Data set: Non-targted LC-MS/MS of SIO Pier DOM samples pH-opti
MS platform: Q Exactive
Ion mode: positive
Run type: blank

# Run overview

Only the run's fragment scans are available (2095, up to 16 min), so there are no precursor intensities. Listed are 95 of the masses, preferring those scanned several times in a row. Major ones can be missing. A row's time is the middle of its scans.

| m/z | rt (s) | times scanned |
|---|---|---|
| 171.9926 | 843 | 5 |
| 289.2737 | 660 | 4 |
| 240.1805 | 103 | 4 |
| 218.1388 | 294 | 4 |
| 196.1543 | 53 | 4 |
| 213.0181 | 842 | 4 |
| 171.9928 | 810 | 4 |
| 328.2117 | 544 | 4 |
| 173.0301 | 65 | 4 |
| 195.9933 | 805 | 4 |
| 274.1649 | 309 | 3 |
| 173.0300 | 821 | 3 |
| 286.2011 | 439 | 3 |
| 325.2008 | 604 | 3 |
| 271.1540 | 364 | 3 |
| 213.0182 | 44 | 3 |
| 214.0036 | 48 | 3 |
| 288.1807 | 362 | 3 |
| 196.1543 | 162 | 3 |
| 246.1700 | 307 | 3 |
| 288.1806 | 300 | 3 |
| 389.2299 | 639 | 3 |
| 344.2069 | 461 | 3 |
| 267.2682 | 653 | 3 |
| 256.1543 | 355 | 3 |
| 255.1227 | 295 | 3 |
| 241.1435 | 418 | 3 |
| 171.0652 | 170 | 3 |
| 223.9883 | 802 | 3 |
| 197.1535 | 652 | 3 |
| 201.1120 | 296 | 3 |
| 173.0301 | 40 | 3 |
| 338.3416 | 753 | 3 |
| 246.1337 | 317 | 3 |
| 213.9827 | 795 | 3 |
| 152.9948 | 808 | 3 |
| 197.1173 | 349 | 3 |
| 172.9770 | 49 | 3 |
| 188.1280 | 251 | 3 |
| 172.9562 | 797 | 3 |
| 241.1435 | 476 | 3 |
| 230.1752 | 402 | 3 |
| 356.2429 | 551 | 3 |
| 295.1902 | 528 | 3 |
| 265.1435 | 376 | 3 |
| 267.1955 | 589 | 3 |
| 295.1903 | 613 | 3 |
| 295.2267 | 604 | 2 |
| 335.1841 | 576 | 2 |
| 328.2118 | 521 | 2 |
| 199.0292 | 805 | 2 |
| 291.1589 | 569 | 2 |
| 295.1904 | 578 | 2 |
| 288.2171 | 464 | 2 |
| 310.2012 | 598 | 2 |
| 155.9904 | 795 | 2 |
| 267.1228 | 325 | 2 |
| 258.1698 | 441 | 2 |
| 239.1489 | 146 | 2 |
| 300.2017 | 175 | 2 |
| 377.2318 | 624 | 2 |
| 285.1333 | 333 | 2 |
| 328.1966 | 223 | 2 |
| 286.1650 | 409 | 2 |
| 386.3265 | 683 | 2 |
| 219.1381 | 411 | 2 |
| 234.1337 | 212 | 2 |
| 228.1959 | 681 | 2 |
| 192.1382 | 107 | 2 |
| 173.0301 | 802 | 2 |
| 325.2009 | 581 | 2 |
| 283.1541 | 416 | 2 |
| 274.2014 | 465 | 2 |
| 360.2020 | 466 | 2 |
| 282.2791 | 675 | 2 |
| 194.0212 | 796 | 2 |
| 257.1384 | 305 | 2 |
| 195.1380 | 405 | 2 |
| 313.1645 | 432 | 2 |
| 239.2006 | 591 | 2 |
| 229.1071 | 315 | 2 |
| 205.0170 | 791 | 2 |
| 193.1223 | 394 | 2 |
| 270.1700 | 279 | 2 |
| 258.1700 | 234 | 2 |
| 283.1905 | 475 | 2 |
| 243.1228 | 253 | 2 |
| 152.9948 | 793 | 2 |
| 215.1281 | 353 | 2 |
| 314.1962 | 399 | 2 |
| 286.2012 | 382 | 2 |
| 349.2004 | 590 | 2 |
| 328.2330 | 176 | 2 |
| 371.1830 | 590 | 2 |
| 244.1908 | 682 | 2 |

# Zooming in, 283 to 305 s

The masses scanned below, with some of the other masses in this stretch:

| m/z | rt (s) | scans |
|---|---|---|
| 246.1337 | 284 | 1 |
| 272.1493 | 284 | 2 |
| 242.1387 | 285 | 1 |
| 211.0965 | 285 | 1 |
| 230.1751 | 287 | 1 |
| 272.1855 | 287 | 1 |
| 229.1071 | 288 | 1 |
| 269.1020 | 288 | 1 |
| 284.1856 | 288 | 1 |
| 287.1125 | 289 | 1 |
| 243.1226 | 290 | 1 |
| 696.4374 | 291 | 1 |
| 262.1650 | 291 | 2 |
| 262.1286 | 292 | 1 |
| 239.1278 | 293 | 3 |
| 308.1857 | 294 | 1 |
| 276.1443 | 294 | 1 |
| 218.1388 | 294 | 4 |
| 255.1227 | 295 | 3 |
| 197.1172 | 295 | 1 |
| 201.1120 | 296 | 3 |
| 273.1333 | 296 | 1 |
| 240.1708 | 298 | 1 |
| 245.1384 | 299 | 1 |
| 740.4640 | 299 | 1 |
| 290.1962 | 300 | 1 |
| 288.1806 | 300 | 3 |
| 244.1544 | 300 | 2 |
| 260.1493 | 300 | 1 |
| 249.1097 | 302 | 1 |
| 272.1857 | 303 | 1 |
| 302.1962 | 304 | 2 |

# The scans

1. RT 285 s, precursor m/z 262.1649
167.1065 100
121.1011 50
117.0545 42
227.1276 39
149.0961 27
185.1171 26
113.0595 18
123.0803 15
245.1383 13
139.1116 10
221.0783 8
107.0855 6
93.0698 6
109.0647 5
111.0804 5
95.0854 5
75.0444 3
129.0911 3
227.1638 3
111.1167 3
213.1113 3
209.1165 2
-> Likely formula C12H20O5 ([M+NH4]+, ion C12H24NO5+).
Fragment ions:
- 245.1383 C12H21O5+
- 227.1276 C12H19O4+
- 185.1171 C10H17O3+
- 167.1065 C10H15O2+
- 149.0961 C10H13O+
- 139.1116 C9H15O+
- 121.1011 C9H13+
- 117.0545 C5H9O3+
- 113.0595 C6H9O2+
- 111.0804 C7H11O+
- 109.0647 C7H9O+
- 107.0855 C8H11+
- 95.0854 C7H11+
- 93.0698 C7H9+

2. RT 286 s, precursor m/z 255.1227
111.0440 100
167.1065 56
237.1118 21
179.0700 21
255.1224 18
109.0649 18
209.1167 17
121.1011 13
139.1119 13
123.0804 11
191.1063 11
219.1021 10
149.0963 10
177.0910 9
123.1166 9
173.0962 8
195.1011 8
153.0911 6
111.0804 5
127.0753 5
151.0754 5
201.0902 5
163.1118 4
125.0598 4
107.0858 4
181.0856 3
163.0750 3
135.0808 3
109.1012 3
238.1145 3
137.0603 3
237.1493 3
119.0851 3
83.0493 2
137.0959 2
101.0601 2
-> The ion is C13H19O5+.
Fragment ions:
- 255.1224 C13H19O5+ precursor
- 237.1118 C13H17O4+
- 219.1021 C13H15O3+
- 209.1167 C12H17O3+
- 201.0902 C13H13O2+
- 195.1011 C11H15O3+
- 191.1063 C12H15O2+
- 179.0700 C10H11O3+
- 177.0910 C11H13O2+
- 173.0962 C12H13O+
- 167.1065 C10H15O2+
- 163.1118 C11H15O+
- 153.0911 C9H13O2+
- 151.0754 C9H11O2+
- 149.0963 C10H13O+
- 139.1119 C9H15O+
- 127.0753 C7H11O2+
- 123.1166 C9H15+
- 121.1011 C9H13+
- 111.0804 C7H11O+
- 111.0440 C6H7O2+
- 109.0649 C7H9O+

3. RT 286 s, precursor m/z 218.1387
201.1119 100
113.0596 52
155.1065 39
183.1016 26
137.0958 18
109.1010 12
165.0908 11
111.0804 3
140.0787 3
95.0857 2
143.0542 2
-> The ion is C10H20NO4+.
Fragment ions:
- 201.1119 C10H17O4+
- 183.1016 C10H15O3+
- 165.0908 C10H13O2+
- 155.1065 C9H15O2+
- 137.0958 C9H13O+
- 113.0596 C6H9O2+
- 109.1010 C8H13+

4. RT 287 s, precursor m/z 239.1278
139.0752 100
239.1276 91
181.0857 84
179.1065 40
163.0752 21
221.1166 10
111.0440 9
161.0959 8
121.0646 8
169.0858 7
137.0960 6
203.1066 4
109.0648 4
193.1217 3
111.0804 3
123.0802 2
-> The ion is C13H19O4+.
Fragment ions:
- 239.1276 C13H19O4+ precursor
- 221.1166 C13H17O3+
- 181.0857 C10H13O3+
- 179.1065 C11H15O2+
- 169.0858 C9H13O3+
- 163.0752 C10H11O2+
- 161.0959 C11H13O+
- 139.0752 C8H11O2+
- 137.0960 C9H13O+
- 121.0646 C8H9O+
- 111.0440 C6H7O2+

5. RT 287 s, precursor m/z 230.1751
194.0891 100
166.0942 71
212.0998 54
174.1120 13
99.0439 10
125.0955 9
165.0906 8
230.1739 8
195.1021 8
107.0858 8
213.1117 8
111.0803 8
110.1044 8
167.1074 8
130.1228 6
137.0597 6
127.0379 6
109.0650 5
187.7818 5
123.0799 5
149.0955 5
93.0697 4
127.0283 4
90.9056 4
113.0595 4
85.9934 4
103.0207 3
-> Best ion formula, uncertain: C12H24NO3+. Some main peaks are unassigned, so the spectrum may be mixed.

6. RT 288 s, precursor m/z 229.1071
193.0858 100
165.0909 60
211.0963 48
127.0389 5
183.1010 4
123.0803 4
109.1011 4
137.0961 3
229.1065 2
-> The ion is C11H17O5+.
Fragment ions:
- 229.1065 C11H17O5+ precursor
- 211.0963 C11H15O4+
- 193.0858 C11H13O3+
- 183.1010 C10H15O3+
- 165.0909 C10H13O2+
- 127.0389 C6H7O3+

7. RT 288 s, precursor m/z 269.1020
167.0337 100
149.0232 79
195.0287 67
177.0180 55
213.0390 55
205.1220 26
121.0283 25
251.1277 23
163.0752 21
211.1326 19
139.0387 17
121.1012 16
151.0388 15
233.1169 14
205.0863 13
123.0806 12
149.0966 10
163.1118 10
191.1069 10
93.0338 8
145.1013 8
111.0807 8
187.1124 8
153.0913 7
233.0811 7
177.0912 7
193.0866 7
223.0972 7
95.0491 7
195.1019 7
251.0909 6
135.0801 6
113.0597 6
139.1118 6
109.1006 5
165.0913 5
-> Likely formula C13H16O6 ([M+H]+, ion C13H17O6+).
Fragment ions:
- 251.0909 C13H15O5+
- 233.0811 C13H13O4+
- 223.0972 C12H15O4+
- 213.0390 C9H9O6+
- 205.0863 C12H13O3+
- 195.1019 C11H15O3+
- 195.0287 C9H7O5+
- 193.0866 C11H13O3+
- 191.1069 C12H15O2+
- 177.0912 C11H13O2+
- 167.0337 C8H7O4+
- 165.0913 C10H13O2+
- 163.1118 C11H15O+
- 163.0752 C10H11O2+
- 153.0913 C9H13O2+
- 151.0388 C8H7O3+
- 149.0966 C10H13O+
- 149.0232 C8H5O3+
- 145.1013 C11H13+
- 139.1118 C9H15O+
- 139.0387 C7H7O3+
- 135.0801 C9H11O+
- 121.1012 C9H13+
- 121.0283 C7H5O2+
- 113.0597 C6H9O2+
- 111.0807 C7H11O+
- 109.1006 C8H13+
- 95.0491 C6H7O+
- 93.0338 C6H5O+

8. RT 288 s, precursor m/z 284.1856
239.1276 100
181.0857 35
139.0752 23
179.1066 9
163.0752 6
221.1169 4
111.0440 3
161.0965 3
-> The ion is C15H26NO4+.
Fragment ions:
- 239.1276 C13H19O4+
- 181.0857 C10H13O3+
- 179.1066 C11H15O2+
- 139.0752 C8H11O2+

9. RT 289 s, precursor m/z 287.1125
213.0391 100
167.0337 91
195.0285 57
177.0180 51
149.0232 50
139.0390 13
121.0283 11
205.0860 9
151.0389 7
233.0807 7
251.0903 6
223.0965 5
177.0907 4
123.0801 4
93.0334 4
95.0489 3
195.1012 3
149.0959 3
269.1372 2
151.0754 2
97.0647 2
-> Likely formula C13H18O7 ([M+H]+, ion C13H19O7+).
Fragment ions:
- 251.0903 C13H15O5+
- 233.0807 C13H13O4+
- 223.0965 C12H15O4+
- 213.0391 C9H9O6+
- 205.0860 C12H13O3+
- 167.0337 C8H7O4+
- 151.0389 C8H7O3+
- 149.0232 C8H5O3+
- 139.0390 C7H7O3+
- 121.0283 C7H5O2+

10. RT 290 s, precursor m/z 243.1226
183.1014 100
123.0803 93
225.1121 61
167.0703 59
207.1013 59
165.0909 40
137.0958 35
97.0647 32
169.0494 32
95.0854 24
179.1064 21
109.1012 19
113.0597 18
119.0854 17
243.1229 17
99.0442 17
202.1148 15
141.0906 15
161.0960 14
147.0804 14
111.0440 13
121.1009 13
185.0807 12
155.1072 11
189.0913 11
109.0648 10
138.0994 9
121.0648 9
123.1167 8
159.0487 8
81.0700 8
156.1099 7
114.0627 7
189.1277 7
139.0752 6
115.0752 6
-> Likely formula C12H18O5 ([M+H]+, ion C12H19O5+).
Fragment ions:
- 243.1229 C12H19O5+ precursor
- 225.1121 C12H17O4+
- 207.1013 C12H15O3+
- 189.0913 C12H13O2+
- 185.0807 C9H13O4+
- 183.1014 C10H15O3+
- 179.1064 C11H15O2+
- 169.0494 C8H9O4+
- 167.0703 C9H11O3+
- 165.0909 C10H13O2+
- 161.0960 C11H13O+
- 155.1072 C9H15O2+
- 147.0804 C10H11O+
- 141.0906 C8H13O2+
- 139.0752 C8H11O2+
- 137.0958 C9H13O+
- 123.1167 C9H15+
- 121.1009 C9H13+
- 121.0648 C8H9O+
- 119.0854 C9H11+
- 115.0752 C6H11O2+
- 113.0597 C6H9O2+
- 111.0440 C6H7O2+
- 109.1012 C8H13+
- 109.0648 C7H9O+
- 99.0442 C5H7O2+
- 97.0647 C6H9O+
- 95.0854 C7H11+
- 81.0700 C6H9+

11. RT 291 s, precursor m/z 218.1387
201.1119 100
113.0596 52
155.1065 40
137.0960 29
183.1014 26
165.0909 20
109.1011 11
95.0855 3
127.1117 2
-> The ion is C10H20NO4+.
Fragment ions:
- 201.1119 C10H17O4+
- 183.1014 C10H15O3+
- 165.0909 C10H13O2+
- 155.1065 C9H15O2+
- 137.0960 C9H13O+
- 113.0596 C6H9O2+
- 109.1011 C8H13+

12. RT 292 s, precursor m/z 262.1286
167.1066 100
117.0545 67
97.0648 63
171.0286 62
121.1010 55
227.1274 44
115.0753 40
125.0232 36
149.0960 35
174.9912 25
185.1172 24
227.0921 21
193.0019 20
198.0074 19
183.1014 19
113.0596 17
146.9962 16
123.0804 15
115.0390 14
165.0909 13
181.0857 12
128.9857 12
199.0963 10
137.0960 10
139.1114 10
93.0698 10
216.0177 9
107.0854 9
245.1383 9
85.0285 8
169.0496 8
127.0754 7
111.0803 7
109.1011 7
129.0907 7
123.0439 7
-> Best ion formula, uncertain: C11H20NO6+. This spectrum alone may not be enough to confirm it.
Fragment ions:
- 227.0921 C11H15O5+
- 199.0963 C10H15O4+
- 185.1172 C10H17O3+
- 183.1014 C10H15O3+
- 181.0857 C10H13O3+
- 169.0496 C8H9O4+
- 167.1066 C10H15O2+
- 165.0909 C10H13O2+
- 149.0960 C10H13O+
- 139.1114 C9H15O+
- 137.0960 C9H13O+
- 129.0907 C7H13O2+
- 127.0754 C7H11O2+
- 125.0232 C6H5O3+
- 123.0439 C7H7O2+
- 121.1010 C9H13+
- 117.0545 C5H9O3+
- 115.0753 C6H11O2+
- 115.0390 C5H7O3+
- 113.0596 C6H9O2+
- 111.0803 C7H11O+
- 109.1011 C8H13+
- 107.0854 C8H11+
- 97.0648 C6H9O+
- 93.0698 C7H9+
- 85.0285 C4H5O2+

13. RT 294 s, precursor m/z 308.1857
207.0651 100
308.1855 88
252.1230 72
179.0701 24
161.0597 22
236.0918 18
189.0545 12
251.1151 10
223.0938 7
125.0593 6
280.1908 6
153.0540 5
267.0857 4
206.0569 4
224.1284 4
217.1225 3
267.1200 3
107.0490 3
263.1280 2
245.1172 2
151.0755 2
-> Best ion formula, uncertain: C17H26NO4+.
Fragment ions:
- 308.1855 C17H26NO4+ precursor
- 280.1908 C16H26NO3+
- 252.1230 C13H18NO4+
- 236.0918 C12H14NO4+
- 207.0651 C11H11O4+
- 179.0701 C10H11O3+
- 161.0597 C10H9O2+
- 153.0540 C8H9O3+
- 125.0593 C7H9O2+

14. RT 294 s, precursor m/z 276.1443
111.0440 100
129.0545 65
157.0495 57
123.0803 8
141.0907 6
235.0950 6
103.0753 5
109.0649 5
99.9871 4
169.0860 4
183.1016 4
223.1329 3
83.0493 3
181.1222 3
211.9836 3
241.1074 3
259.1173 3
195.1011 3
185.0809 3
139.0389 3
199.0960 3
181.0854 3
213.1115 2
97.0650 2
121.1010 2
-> Likely formula C12H18O6 ([M+NH4]+, ion C12H22NO6+).
Fragment ions:
- 157.0495 C7H9O4+
- 141.0907 C8H13O2+
- 129.0545 C6H9O3+
- 111.0440 C6H7O2+
- 109.0649 C7H9O+
- 103.0753 C5H11O2+

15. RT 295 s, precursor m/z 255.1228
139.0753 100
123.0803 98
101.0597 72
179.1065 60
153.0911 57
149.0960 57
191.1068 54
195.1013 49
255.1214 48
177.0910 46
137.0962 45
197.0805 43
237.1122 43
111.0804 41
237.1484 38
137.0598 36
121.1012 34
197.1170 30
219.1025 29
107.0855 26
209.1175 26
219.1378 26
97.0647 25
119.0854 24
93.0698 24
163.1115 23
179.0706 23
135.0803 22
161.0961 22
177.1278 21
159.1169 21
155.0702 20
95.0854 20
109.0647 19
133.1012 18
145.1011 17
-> The ion is C13H19O5+.
Fragment ions:
- 255.1214 C13H19O5+ precursor
- 237.1122 C13H17O4+
- 209.1175 C12H17O3+
- 197.1170 C11H17O3+
- 197.0805 C10H13O4+
- 195.1013 C11H15O3+
- 191.1068 C12H15O2+
- 179.1065 C11H15O2+
- 179.0706 C10H11O3+
- 177.1278 C12H17O+
- 177.0910 C11H13O2+
- 163.1115 C11H15O+
- 161.0961 C11H13O+
- 159.1169 C12H15+
- 155.0702 C8H11O3+
- 153.0911 C9H13O2+
- 149.0960 C10H13O+
- 145.1011 C11H13+
- 139.0753 C8H11O2+
- 137.0962 C9H13O+
- 137.0598 C8H9O2+
- 135.0803 C9H11O+
- 133.1012 C10H13+
- 121.1012 C9H13+
- 119.0854 C9H11+
- 111.0804 C7H11O+
- 109.0647 C7H9O+
- 107.0855 C8H11+
- 101.0597 C5H9O2+
- 97.0647 C6H9O+
- 95.0854 C7H11+
- 93.0698 C7H9+

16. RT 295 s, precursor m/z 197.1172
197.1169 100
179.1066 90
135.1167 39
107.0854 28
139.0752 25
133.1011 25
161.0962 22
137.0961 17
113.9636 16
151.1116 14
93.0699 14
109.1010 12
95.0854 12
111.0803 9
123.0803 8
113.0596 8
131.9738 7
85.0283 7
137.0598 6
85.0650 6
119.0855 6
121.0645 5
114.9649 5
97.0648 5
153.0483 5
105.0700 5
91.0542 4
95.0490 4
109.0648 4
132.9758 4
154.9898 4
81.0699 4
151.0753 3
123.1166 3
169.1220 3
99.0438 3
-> The ion is C11H17O3+. Likely class: Benzofurans.
Fragment ions:
- 197.1169 C11H17O3+ precursor
- 179.1066 C11H15O2+
- 161.0962 C11H13O+
- 151.1116 C10H15O+
- 139.0752 C8H11O2+
- 137.0961 C9H13O+
- 137.0598 C8H9O2+
- 135.1167 C10H15+
- 133.1011 C10H13+
- 121.0645 C8H9O+
- 119.0855 C9H11+
- 113.0596 C6H9O2+
- 111.0803 C7H11O+
- 109.1010 C8H13+
- 109.0648 C7H9O+
- 107.0854 C8H11+
- 105.0700 C8H9+
- 97.0648 C6H9O+
- 95.0854 C7H11+
- 95.0490 C6H7O+
- 93.0699 C7H9+
- 91.0542 C7H7+
- 85.0650 C5H9O+
- 85.0283 C4H5O2+

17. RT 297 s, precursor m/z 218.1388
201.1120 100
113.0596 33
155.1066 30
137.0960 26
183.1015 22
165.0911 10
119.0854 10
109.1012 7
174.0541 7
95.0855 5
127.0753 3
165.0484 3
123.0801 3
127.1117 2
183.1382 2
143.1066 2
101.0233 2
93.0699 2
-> Likely formula C10H16O4 ([M+NH4]+, ion C10H20NO4+).
Fragment ions:
- 201.1120 C10H17O4+
- 183.1015 C10H15O3+
- 165.0911 C10H13O2+
- 155.1066 C9H15O2+
- 137.0960 C9H13O+
- 119.0854 C9H11+
- 113.0596 C6H9O2+
- 109.1012 C8H13+
- 95.0855 C7H11+

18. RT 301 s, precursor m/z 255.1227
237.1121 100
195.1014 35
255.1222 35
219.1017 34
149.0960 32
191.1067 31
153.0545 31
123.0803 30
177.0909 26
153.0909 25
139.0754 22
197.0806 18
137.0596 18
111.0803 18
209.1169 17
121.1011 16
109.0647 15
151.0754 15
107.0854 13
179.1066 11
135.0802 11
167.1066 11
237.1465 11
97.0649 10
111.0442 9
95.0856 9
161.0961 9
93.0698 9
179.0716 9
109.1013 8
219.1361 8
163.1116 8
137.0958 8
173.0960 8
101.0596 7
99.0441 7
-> The ion is C13H19O5+.
Fragment ions:
- 255.1222 C13H19O5+ precursor
- 237.1121 C13H17O4+
- 219.1017 C13H15O3+
- 209.1169 C12H17O3+
- 197.0806 C10H13O4+
- 195.1014 C11H15O3+
- 191.1067 C12H15O2+
- 179.1066 C11H15O2+
- 177.0909 C11H13O2+
- 173.0960 C12H13O+
- 167.1066 C10H15O2+
- 163.1116 C11H15O+
- 161.0961 C11H13O+
- 153.0909 C9H13O2+
- 153.0545 C8H9O3+
- 151.0754 C9H11O2+
- 149.0960 C10H13O+
- 139.0754 C8H11O2+
- 137.0958 C9H13O+
- 137.0596 C8H9O2+
- 135.0802 C9H11O+
- 121.1011 C9H13+
- 111.0803 C7H11O+
- 111.0442 C6H7O2+
- 109.1013 C8H13+
- 109.0647 C7H9O+
- 107.0854 C8H11+
- 101.0596 C5H9O2+
- 99.0441 C5H7O2+
- 97.0649 C6H9O+
- 95.0856 C7H11+
- 93.0698 C7H9+

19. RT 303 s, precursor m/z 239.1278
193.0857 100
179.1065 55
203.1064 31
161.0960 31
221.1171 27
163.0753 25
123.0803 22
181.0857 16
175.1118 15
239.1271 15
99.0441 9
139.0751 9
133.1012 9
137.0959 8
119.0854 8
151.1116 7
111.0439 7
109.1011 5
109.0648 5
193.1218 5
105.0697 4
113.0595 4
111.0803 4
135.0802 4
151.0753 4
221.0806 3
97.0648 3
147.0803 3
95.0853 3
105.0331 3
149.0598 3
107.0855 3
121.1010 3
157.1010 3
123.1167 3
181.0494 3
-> The ion is C13H19O4+.
Fragment ions:
- 239.1271 C13H19O4+ precursor
- 221.1171 C13H17O3+
- 203.1064 C13H15O2+
- 193.1218 C12H17O2+
- 193.0857 C11H13O3+
- 181.0857 C10H13O3+
- 179.1065 C11H15O2+
- 175.1118 C12H15O+
- 163.0753 C10H11O2+
- 161.0960 C11H13O+
- 151.1116 C10H15O+
- 139.0751 C8H11O2+
- 137.0959 C9H13O+
- 133.1012 C10H13+
- 119.0854 C9H11+
- 113.0595 C6H9O2+
- 111.0439 C6H7O2+
- 109.1011 C8H13+
- 109.0648 C7H9O+
- 105.0697 C8H9+
- 99.0441 C5H7O2+

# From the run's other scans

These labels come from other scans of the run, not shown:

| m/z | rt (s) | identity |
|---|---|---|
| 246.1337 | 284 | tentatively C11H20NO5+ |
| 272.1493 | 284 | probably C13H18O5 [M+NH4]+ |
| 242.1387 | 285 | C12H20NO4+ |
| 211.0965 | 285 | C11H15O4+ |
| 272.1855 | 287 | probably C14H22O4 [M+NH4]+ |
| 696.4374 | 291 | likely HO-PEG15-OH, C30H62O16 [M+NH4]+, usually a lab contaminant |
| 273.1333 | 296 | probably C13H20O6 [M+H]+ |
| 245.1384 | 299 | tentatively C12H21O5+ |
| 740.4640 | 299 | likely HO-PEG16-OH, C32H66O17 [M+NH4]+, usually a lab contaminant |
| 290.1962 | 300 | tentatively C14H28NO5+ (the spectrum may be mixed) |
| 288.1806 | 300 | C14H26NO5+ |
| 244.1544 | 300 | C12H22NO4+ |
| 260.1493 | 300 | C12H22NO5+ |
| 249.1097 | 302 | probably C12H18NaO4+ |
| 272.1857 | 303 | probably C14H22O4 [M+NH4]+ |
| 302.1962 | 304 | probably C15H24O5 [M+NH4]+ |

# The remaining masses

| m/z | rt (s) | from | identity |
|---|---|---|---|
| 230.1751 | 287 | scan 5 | tentatively C12H24NO3+ (the spectrum may be mixed) |
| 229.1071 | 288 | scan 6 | C11H17O5+ |
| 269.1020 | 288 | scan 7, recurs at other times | probably C13H16O6 [M+H]+ (perhaps background, or a peak's tail) |
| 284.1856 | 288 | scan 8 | C15H26NO4+ |
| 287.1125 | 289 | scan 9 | probably C13H18O7 [M+H]+ |
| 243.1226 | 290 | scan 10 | probably C12H18O5 [M+H]+ |
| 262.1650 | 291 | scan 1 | probably C12H20O5 [M+NH4]+ |
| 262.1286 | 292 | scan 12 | tentatively C11H20NO6+ |
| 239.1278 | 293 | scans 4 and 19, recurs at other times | C13H19O4+ (perhaps background, or a peak's tail) |
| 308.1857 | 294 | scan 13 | tentatively C17H26NO4+ |
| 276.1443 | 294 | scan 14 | probably C12H18O6 [M+NH4]+ |
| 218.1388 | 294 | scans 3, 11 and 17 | probably C10H16O4 [M+NH4]+ |
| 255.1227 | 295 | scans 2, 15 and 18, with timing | probably [M+H-H2O]+ of the molecule that gives 273.1333 (C13H20O6) |
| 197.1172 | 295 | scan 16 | C11H17O3+ |
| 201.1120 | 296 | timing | probably [M+H]+ of the molecule that gives 218.1388 (C10H16O4) |
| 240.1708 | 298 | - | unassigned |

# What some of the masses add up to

- At 294 s, 2 masses probably come from one molecule, C10H16O4: 218.1388 [M+NH4]+ and 201.1120 [M+H]+.
- At 296 s, 2 masses probably come from one molecule, C13H20O6: 273.1333 [M+H]+ and 255.1227 [M+H-H2O]+.